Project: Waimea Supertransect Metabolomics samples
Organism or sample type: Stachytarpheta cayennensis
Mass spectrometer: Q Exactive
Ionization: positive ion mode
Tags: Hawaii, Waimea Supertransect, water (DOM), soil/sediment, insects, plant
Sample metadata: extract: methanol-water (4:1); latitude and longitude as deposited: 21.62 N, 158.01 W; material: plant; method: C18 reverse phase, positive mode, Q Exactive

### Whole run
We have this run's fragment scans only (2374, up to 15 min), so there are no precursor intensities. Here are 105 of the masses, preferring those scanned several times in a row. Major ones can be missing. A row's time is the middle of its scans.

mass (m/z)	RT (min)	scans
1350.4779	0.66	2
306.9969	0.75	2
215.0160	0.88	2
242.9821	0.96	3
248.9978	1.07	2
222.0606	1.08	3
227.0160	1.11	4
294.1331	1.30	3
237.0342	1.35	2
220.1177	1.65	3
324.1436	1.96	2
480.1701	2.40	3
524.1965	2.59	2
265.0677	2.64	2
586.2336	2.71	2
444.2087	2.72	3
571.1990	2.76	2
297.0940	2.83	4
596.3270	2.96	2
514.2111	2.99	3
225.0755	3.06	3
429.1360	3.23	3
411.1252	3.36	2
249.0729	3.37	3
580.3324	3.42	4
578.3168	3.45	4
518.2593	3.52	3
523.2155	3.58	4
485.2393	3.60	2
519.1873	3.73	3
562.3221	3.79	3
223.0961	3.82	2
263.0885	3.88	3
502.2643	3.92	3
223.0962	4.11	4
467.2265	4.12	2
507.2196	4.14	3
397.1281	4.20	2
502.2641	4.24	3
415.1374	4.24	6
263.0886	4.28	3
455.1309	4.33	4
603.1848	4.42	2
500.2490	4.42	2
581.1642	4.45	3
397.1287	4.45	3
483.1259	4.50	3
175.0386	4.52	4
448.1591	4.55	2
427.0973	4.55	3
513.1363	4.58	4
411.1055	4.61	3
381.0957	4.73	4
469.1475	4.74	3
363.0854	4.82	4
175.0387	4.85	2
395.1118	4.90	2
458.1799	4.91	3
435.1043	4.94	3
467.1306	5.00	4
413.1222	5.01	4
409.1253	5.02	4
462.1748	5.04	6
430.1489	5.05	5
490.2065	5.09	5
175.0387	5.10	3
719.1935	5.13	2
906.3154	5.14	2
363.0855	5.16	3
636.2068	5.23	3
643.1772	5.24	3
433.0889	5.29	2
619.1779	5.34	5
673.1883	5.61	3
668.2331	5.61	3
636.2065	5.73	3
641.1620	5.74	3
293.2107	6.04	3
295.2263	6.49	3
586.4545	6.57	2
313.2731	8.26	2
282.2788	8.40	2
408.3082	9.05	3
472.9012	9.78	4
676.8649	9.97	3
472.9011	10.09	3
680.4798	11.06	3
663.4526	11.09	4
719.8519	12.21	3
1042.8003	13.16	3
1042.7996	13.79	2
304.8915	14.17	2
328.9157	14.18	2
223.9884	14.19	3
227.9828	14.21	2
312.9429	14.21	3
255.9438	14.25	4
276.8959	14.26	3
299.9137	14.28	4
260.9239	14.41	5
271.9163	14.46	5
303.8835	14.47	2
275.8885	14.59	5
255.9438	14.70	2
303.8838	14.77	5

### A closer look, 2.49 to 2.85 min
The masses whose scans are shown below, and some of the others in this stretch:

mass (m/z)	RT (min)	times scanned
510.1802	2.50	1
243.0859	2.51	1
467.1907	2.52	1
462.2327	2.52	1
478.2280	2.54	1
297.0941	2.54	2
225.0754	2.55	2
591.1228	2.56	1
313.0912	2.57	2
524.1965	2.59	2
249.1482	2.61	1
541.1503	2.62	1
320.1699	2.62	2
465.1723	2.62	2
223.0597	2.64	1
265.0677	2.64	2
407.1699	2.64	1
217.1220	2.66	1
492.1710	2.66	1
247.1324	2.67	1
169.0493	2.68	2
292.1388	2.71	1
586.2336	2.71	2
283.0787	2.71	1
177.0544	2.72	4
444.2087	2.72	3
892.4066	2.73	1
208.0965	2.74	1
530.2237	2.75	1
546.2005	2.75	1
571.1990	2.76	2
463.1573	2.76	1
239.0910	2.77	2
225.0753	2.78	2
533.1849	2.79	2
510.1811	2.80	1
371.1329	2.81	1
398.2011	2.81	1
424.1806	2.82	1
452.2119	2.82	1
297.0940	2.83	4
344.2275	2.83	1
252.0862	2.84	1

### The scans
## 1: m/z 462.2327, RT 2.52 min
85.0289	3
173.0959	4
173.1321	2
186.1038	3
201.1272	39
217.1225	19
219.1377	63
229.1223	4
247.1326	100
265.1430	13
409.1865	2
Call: C21H36NO10+; most likely C21H32O10 as [M+NH4]+. No structure assigned.
Peak assignments:
173.0959: C12H13O+
201.1272: C14H17O+
217.1225: C14H17O2+
219.1377: C14H19O2+
229.1223: C15H17O2+
247.1326: C15H19O3+
265.1430: C15H21O4+

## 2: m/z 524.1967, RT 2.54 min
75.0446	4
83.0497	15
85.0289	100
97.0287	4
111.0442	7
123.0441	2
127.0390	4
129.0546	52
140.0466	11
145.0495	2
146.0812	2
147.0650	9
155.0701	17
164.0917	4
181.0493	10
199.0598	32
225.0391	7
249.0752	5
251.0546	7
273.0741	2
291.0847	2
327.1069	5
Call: C21H34NO14+; most likely C21H30O14 as [M+NH4]+. No structure assigned.
Peak assignments:
83.0497: C5H7O+
85.0289: C4H5O2+
111.0442: C6H7O2+
127.0390: C6H7O3+
129.0546: C6H9O3+
140.0466: C7H8O3+•
147.0650: C6H11O4+
155.0701: C8H11O3+
164.0917: C6H14NO4+
181.0493: C9H9O4+
199.0598: C9H11O5+
225.0391: C10H9O6+
249.0752: C13H13O5+
251.0546: C12H11O6+
327.1069: C15H19O8+

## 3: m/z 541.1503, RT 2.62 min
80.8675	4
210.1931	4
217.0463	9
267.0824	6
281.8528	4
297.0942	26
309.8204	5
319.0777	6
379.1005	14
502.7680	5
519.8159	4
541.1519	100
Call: Ion formula probably C22H30NaO14+. This scan alone may not settle the call.

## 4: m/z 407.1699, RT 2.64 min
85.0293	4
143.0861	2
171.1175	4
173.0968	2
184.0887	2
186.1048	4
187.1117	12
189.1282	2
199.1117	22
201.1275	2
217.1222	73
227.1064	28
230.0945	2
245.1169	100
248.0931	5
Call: The ion is C21H27O8+.
Peak assignments:
187.1117: C13H15O+
199.1117: C14H15O+
217.1222: C14H17O2+
227.1064: C15H15O2+
245.1169: C15H17O3+

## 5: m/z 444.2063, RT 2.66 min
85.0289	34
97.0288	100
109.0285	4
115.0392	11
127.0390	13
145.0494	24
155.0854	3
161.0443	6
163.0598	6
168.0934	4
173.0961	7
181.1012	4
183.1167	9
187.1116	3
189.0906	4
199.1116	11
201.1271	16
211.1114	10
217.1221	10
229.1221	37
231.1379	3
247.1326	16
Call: C17H34NO12+; most likely C17H30O12 as [M+NH4]+. No structure assigned.
Peak assignments:
85.0289: C4H5O2+
97.0288: C5H5O2+
115.0392: C5H7O3+
127.0390: C6H7O3+
145.0494: C6H9O4+
161.0443: C6H9O5+
163.0598: C6H11O5+
173.0961: C12H13O+
183.1167: C14H15+
199.1116: C14H15O+
201.1271: C14H17O+
211.1114: C15H15O+
217.1221: C14H17O2+
229.1221: C15H17O2+
247.1326: C15H19O3+

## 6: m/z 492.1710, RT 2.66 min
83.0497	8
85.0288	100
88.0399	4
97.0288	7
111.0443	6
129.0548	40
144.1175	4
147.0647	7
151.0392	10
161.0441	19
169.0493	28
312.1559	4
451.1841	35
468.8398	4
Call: C20H30NO13+; most likely C20H26O13 as [M+NH4]+. No structure assigned.
Peak assignments:
83.0497: C5H7O+
85.0288: C4H5O2+
97.0288: C5H5O2+
111.0443: C6H7O2+
129.0548: C6H9O3+
147.0647: C6H11O4+
151.0392: C8H7O3+
161.0441: C6H9O5+
169.0493: C8H9O4+

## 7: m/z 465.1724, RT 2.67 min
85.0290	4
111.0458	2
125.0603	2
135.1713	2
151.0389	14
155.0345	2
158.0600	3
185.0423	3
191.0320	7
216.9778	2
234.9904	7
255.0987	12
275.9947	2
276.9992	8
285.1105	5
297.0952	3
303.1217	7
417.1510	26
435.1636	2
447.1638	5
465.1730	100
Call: C21H30NaO10+; most likely C21H30O10 as [M+Na]+. No structure assigned.
Peak assignments:
85.0290: C4H5O2+
125.0603: C7H9O2+
151.0389: C8H7O3+
155.0345: C7H7O4+
185.0423: C6H10NaO5+
191.0320: C8H8NaO4+
255.0987: C14H16NaO3+
285.1105: C15H18NaO4+
297.0952: C12H18NaO7+
435.1636: C20H28NaO9+
447.1638: C21H28NaO9+
465.1730: C21H30NaO10+ precursor

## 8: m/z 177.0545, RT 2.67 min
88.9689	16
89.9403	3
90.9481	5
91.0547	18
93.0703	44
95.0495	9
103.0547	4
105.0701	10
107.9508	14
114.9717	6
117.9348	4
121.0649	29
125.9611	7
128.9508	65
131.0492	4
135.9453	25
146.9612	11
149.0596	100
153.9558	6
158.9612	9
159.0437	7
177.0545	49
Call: Ion formula probably C10H9O3+.
Peak assignments:
91.0547: C7H7+
93.0703: C7H9+
95.0495: C6H7O+
103.0547: C8H7+
105.0701: C8H9+
121.0649: C8H9O+
149.0596: C9H9O2+
159.0437: C10H7O2+
177.0545: C10H9O3+ precursor

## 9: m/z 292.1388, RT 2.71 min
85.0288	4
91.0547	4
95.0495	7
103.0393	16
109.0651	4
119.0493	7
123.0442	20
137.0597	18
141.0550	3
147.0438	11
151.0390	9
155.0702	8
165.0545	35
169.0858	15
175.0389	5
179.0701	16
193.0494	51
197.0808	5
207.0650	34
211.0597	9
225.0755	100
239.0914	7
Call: C12H22NO7+; most likely C12H18O7 as [M+NH4]+. No structure assigned.
Ranked candidates for C12H18O7 [M+NH4]+:
COC(=O)C1C(OC)OC(O)C2C(C)OC(=O)CC12: 0.10
not listed: 0.90
Peak assignments:
95.0495: C6H7O+
103.0393: C4H7O3+
109.0651: C7H9O+
119.0493: C8H7O+
123.0442: C7H7O2+
137.0597: C8H9O2+
147.0438: C9H7O2+
151.0390: C8H7O3+
155.0702: C8H11O3+
165.0545: C9H9O3+
169.0858: C9H13O3+
175.0389: C10H7O3+
179.0701: C10H11O3+
193.0494: C10H9O4+
197.0808: C10H13O4+
207.0650: C11H11O4+
211.0597: C10H11O5+
225.0755: C11H13O5+
239.0914: C12H15O5+

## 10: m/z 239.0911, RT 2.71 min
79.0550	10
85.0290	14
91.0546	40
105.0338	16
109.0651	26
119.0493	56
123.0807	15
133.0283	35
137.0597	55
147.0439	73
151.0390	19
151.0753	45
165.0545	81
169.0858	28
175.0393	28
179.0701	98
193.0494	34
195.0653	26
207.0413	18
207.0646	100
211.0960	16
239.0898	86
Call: Comes out with scan 9, and the two masses fit one molecule, C12H18O7, as [M+NH4]+ there and [M+H-2H2O]+ here. Going by this scan only: Mass differences fit CO to 211.0960, CH4O to 207.0646, C2H6O to 193.0494, C2H4O2 to 179.0701. Fragments with one fitting formula: 123.0807 C8H11O+, 109.0651 C7H9O+, 91.0546 C7H7+, 85.0290 C4H5O2+. Commonly read as 91.0546 (benzyl or tropylium), though other structures fit.

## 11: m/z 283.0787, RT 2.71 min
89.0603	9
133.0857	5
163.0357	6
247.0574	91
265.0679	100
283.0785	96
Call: C11H16NaO7+; most likely C11H16O7 as [M+Na]+. No structure assigned. Class: Prenol lipids.
Peak assignments:
89.0603: C4H9O2+
133.0857: C6H13O3+
265.0679: C11H14NaO6+
283.0785: C11H16NaO7+ precursor

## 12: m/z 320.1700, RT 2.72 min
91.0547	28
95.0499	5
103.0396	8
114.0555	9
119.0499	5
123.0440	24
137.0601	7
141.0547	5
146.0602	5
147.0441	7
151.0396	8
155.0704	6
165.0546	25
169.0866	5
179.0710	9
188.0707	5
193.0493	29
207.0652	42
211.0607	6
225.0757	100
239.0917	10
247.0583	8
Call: Ion formula probably C14H26NO7+.
Peak assignments:
91.0547: C7H7+
95.0499: C6H7O+
103.0396: C4H7O3+
119.0499: C8H7O+
123.0440: C7H7O2+
137.0601: C8H9O2+
141.0547: C7H9O3+
147.0441: C9H7O2+
151.0396: C8H7O3+
155.0704: C8H11O3+
165.0546: C9H9O3+
169.0866: C9H13O3+
188.0707: C11H10NO2+
207.0652: C11H11O4+
225.0757: C11H13O5+
239.0917: C12H15O5+

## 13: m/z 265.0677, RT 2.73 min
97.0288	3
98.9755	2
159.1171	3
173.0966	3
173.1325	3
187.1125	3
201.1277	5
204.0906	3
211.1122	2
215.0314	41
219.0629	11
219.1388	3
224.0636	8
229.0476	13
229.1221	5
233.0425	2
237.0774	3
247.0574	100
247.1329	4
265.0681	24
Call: Ion formula probably C11H14NaO6+.
Ranked candidates for C11H14O6 [M+Na]+:
COC(=O)C1=COC(O)C2C(CO)=CCC12O (in silico): 0.11
COC(=O)C1=COC(O)=C2C(C)(O)CCC12O: 0.06
COC(=O)C1=COC(O)C2C(C)=CC(O)C12O: 0.06
COC(=O)C1=COC(O)C2C1C=CC2(O)CO: 0.05
not listed: 0.72
Peak assignments:
219.0629: C10H12NaO4+
247.0574: C11H12NaO5+
265.0681: C11H14NaO6+ precursor

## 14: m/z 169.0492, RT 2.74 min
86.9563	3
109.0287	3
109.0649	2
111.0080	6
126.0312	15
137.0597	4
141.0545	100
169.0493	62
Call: Tentatively 2,6-Dimethoxyquinone, COC1=CC(=O)C=C(OC)C1=O (C8H8O4, [M+H]+).
Ranked candidates for C8H8O4 [M+H]+:
2,6-Dimethoxyquinone, COC1=CC(=O)C=C(OC)C1=O: 0.67
2,5-Dimethoxy-1,4-benzoquinone, COC1=CC(=O)C(OC)=CC1=O: 0.08
4,5-dimethoxycyclohexa-3,5-diene-1,2-dione, COC1=CC(=O)C(=O)C=C1OC: 0.07
3,5-dimethoxycyclohexa-3,5-diene-1,2-dione, COC1=CC(=O)C(=O)C(OC)=C1: 0.03
not listed: 0.15
Peak assignments:
111.0080: C5H3O3+
126.0312: C6H6O3+•
141.0545: C7H9O3+
169.0493: C8H9O4+ precursor

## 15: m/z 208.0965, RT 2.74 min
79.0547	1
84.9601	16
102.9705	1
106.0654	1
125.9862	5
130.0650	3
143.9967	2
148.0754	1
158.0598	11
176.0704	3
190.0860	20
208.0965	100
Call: The ion is C11H14NO3+.
Peak assignments:
130.0650: C9H8N+
148.0754: C9H10NO+
158.0598: C10H8NO+
176.0704: C10H10NO2+
190.0860: C11H12NO2+
208.0965: C11H14NO3+ precursor

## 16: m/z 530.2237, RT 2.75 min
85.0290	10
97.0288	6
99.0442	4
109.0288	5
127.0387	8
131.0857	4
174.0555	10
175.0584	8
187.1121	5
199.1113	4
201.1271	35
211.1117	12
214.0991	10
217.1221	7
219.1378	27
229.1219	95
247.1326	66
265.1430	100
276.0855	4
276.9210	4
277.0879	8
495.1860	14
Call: C24H36NO12+; most likely C24H32O12 as [M+NH4]+. No structure assigned.
Peak assignments:
85.0290: C4H5O2+
97.0288: C5H5O2+
99.0442: C5H7O2+
109.0288: C6H5O2+
127.0387: C6H7O3+
131.0857: C10H11+
174.0555: C10H8NO2+
187.1121: C13H15O+
199.1113: C14H15O+
201.1271: C14H17O+
211.1117: C15H15O+
217.1221: C14H17O2+
219.1378: C14H19O2+
229.1219: C15H17O2+
247.1326: C15H19O3+
265.1430: C15H21O4+
495.1860: C24H31O11+

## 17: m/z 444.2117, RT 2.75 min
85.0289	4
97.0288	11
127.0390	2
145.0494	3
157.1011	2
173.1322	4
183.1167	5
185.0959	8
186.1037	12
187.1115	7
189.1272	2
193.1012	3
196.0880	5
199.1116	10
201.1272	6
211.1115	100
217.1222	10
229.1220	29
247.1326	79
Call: Candidate ion formulas, none certain: C23H30N3O6+, score 0.09. Fragments with one fitting formula: 97.0288 C5H5O2+.

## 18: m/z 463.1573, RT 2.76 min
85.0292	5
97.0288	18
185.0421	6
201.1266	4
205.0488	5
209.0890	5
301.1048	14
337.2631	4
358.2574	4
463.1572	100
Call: C21H28NaO10+; most likely C21H28O10 as [M+Na]+. No structure assigned.
Ranked candidates for C21H28O10 [M+Na]+:
dictamnusine, CC1C2=C(O)C(=O)OC(c3ccoc3)C2(C)CCC1OC1OC(CO)C(O)C(O)C1O: 0.12
not listed: 0.88
Peak assignments:
85.0292: C4H5O2+
97.0288: C5H5O2+
185.0421: C6H10NaO5+
201.1266: C14H17O+
205.0488: C11H9O4+
301.1048: C15H18NaO5+
463.1572: C21H28NaO10+ precursor

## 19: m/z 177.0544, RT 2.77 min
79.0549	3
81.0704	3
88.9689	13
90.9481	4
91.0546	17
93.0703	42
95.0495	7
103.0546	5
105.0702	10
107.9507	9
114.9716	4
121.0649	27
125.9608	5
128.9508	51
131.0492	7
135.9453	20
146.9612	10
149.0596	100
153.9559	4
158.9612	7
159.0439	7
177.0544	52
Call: Ion formula probably C10H9O3+.
Peak assignments:
91.0546: C7H7+
93.0703: C7H9+
95.0495: C6H7O+
103.0546: C8H7+
105.0702: C8H9+
121.0649: C8H9O+
131.0492: C9H7O+
149.0596: C9H9O2+
159.0439: C10H7O2+
177.0544: C10H9O3+ precursor

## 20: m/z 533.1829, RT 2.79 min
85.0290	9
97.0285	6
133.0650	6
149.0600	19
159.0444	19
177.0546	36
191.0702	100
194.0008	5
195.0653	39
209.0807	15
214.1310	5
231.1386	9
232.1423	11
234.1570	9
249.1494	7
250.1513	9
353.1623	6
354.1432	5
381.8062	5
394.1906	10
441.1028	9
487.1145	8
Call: Fragments with one fitting formula: 97.0285 C5H5O2+, 85.0290 C4H5O2+.

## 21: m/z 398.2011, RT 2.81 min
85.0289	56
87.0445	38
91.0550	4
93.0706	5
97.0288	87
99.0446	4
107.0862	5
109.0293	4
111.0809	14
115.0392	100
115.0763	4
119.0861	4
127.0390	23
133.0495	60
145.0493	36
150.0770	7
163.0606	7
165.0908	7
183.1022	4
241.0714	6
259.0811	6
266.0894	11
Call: [M+NH4]+ of C16H28O10; a weak lead is C=C(C)CCOC1OC(COC2OCC(O)C(O)C2O)C(O)C(O)C1O or something close to it. Class: Fatty Acyls.
Ranked candidates for C16H28O10 [M+NH4]+:
C=C(C)CCOC1OC(COC2OCC(O)C(O)C2O)C(O)C(O)C1O: 0.08
C=C(C)CCOC1OC(COC2OC(CO)C(O)C2O)C(O)C(O)C1O: 0.05
CCC=CCOC1OC(COC2OCC(O)C(O)C2O)C(O)C(O)C1O: 0.05
not listed: 0.82
Peak assignments:
85.0289: C4H5O2+
87.0445: C4H7O2+
91.0550: C7H7+
93.0706: C7H9+
97.0288: C5H5O2+
107.0862: C8H11+
109.0293: C6H5O2+
111.0809: C7H11O+
115.0392: C5H7O3+
127.0390: C6H7O3+
133.0495: C5H9O4+
145.0493: C6H9O4+
150.0770: C5H12NO4+
163.0606: C6H11O5+
165.0908: C10H13O2+
183.1022: C10H15O3+

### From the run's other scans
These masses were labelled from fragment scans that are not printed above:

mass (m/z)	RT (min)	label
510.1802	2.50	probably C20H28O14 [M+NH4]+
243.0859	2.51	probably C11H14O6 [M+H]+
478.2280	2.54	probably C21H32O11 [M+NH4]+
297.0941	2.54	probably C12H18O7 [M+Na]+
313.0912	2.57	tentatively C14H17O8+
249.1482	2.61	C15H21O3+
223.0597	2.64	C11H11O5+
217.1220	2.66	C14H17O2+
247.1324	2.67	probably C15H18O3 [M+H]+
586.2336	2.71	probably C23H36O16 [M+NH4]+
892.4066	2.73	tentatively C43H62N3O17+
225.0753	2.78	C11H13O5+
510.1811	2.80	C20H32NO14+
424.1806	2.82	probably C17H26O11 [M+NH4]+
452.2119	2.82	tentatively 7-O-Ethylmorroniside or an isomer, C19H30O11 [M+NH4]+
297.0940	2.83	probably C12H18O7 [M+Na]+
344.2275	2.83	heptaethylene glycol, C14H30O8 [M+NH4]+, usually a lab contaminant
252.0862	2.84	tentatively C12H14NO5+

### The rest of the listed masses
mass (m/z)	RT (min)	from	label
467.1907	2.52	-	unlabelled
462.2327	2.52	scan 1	probably C21H32O10 [M+NH4]+
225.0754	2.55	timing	probably [M+H-H2O]+ of the molecule that gives 243.0859 (C11H14O6)
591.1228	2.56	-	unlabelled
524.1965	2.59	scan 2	probably C21H30O14 [M+NH4]+
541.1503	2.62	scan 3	tentatively C22H30NaO14+
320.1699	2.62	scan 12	tentatively C14H26NO7+
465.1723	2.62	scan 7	probably C21H30O10 [M+Na]+
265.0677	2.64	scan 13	tentatively C11H14NaO6+
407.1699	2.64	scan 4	C21H27O8+
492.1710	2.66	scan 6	probably C20H26O13 [M+NH4]+
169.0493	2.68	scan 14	tentatively 2,6-Dimethoxyquinone, C8H8O4 [M+H]+
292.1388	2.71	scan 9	probably C12H18O7 [M+NH4]+
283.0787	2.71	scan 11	probably C11H16O7 [M+Na]+
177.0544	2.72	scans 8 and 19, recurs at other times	tentatively C10H9O3+ (perhaps background, or a peak's tail)
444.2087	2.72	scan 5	probably C17H30O12 [M+NH4]+
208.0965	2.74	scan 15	C11H14NO3+
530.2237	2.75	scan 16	probably C24H32O12 [M+NH4]+
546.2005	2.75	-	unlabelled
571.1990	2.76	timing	probably [2M+Na]+ of the molecule that gives 292.1388 (C12H18O7)
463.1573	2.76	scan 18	probably C21H28O10 [M+Na]+
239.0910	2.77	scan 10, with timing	probably [M+H-2H2O]+ of the molecule that gives 292.1388 (C12H18O7)
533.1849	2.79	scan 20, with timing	probably [M+H-2H2O]+ of the molecule that gives 586.2336 (C23H36O16)
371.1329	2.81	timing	probably [M+H-2H2O]+ of the molecule that gives 424.1806 (C17H26O11)
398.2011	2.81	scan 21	tentatively C=C(C)CCOC1OC(COC2OCC(O)C(O)C2O)C(O)C(O)C1O or an isomer, C16H28O10 [M+NH4]+

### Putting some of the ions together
- At 2.51 min, 2 masses probably come from one molecule, C11H14O6: 243.0859 [M+H]+ and 225.0754 [M+H-H2O]+.
- At 2.71 min, 3 masses probably come from one molecule, C12H18O7: 292.1388 [M+NH4]+, 239.0910 [M+H-2H2O]+ and 571.1990 [2M+Na]+.
- At 2.71 min, 2 masses probably come from one molecule, C23H36O16: 586.2336 [M+NH4]+ and 533.1849 [M+H-2H2O]+.
- At 2.82 min, 2 masses probably come from one molecule, C17H26O11: 424.1806 [M+NH4]+ and 371.1329 [M+H-2H2O]+.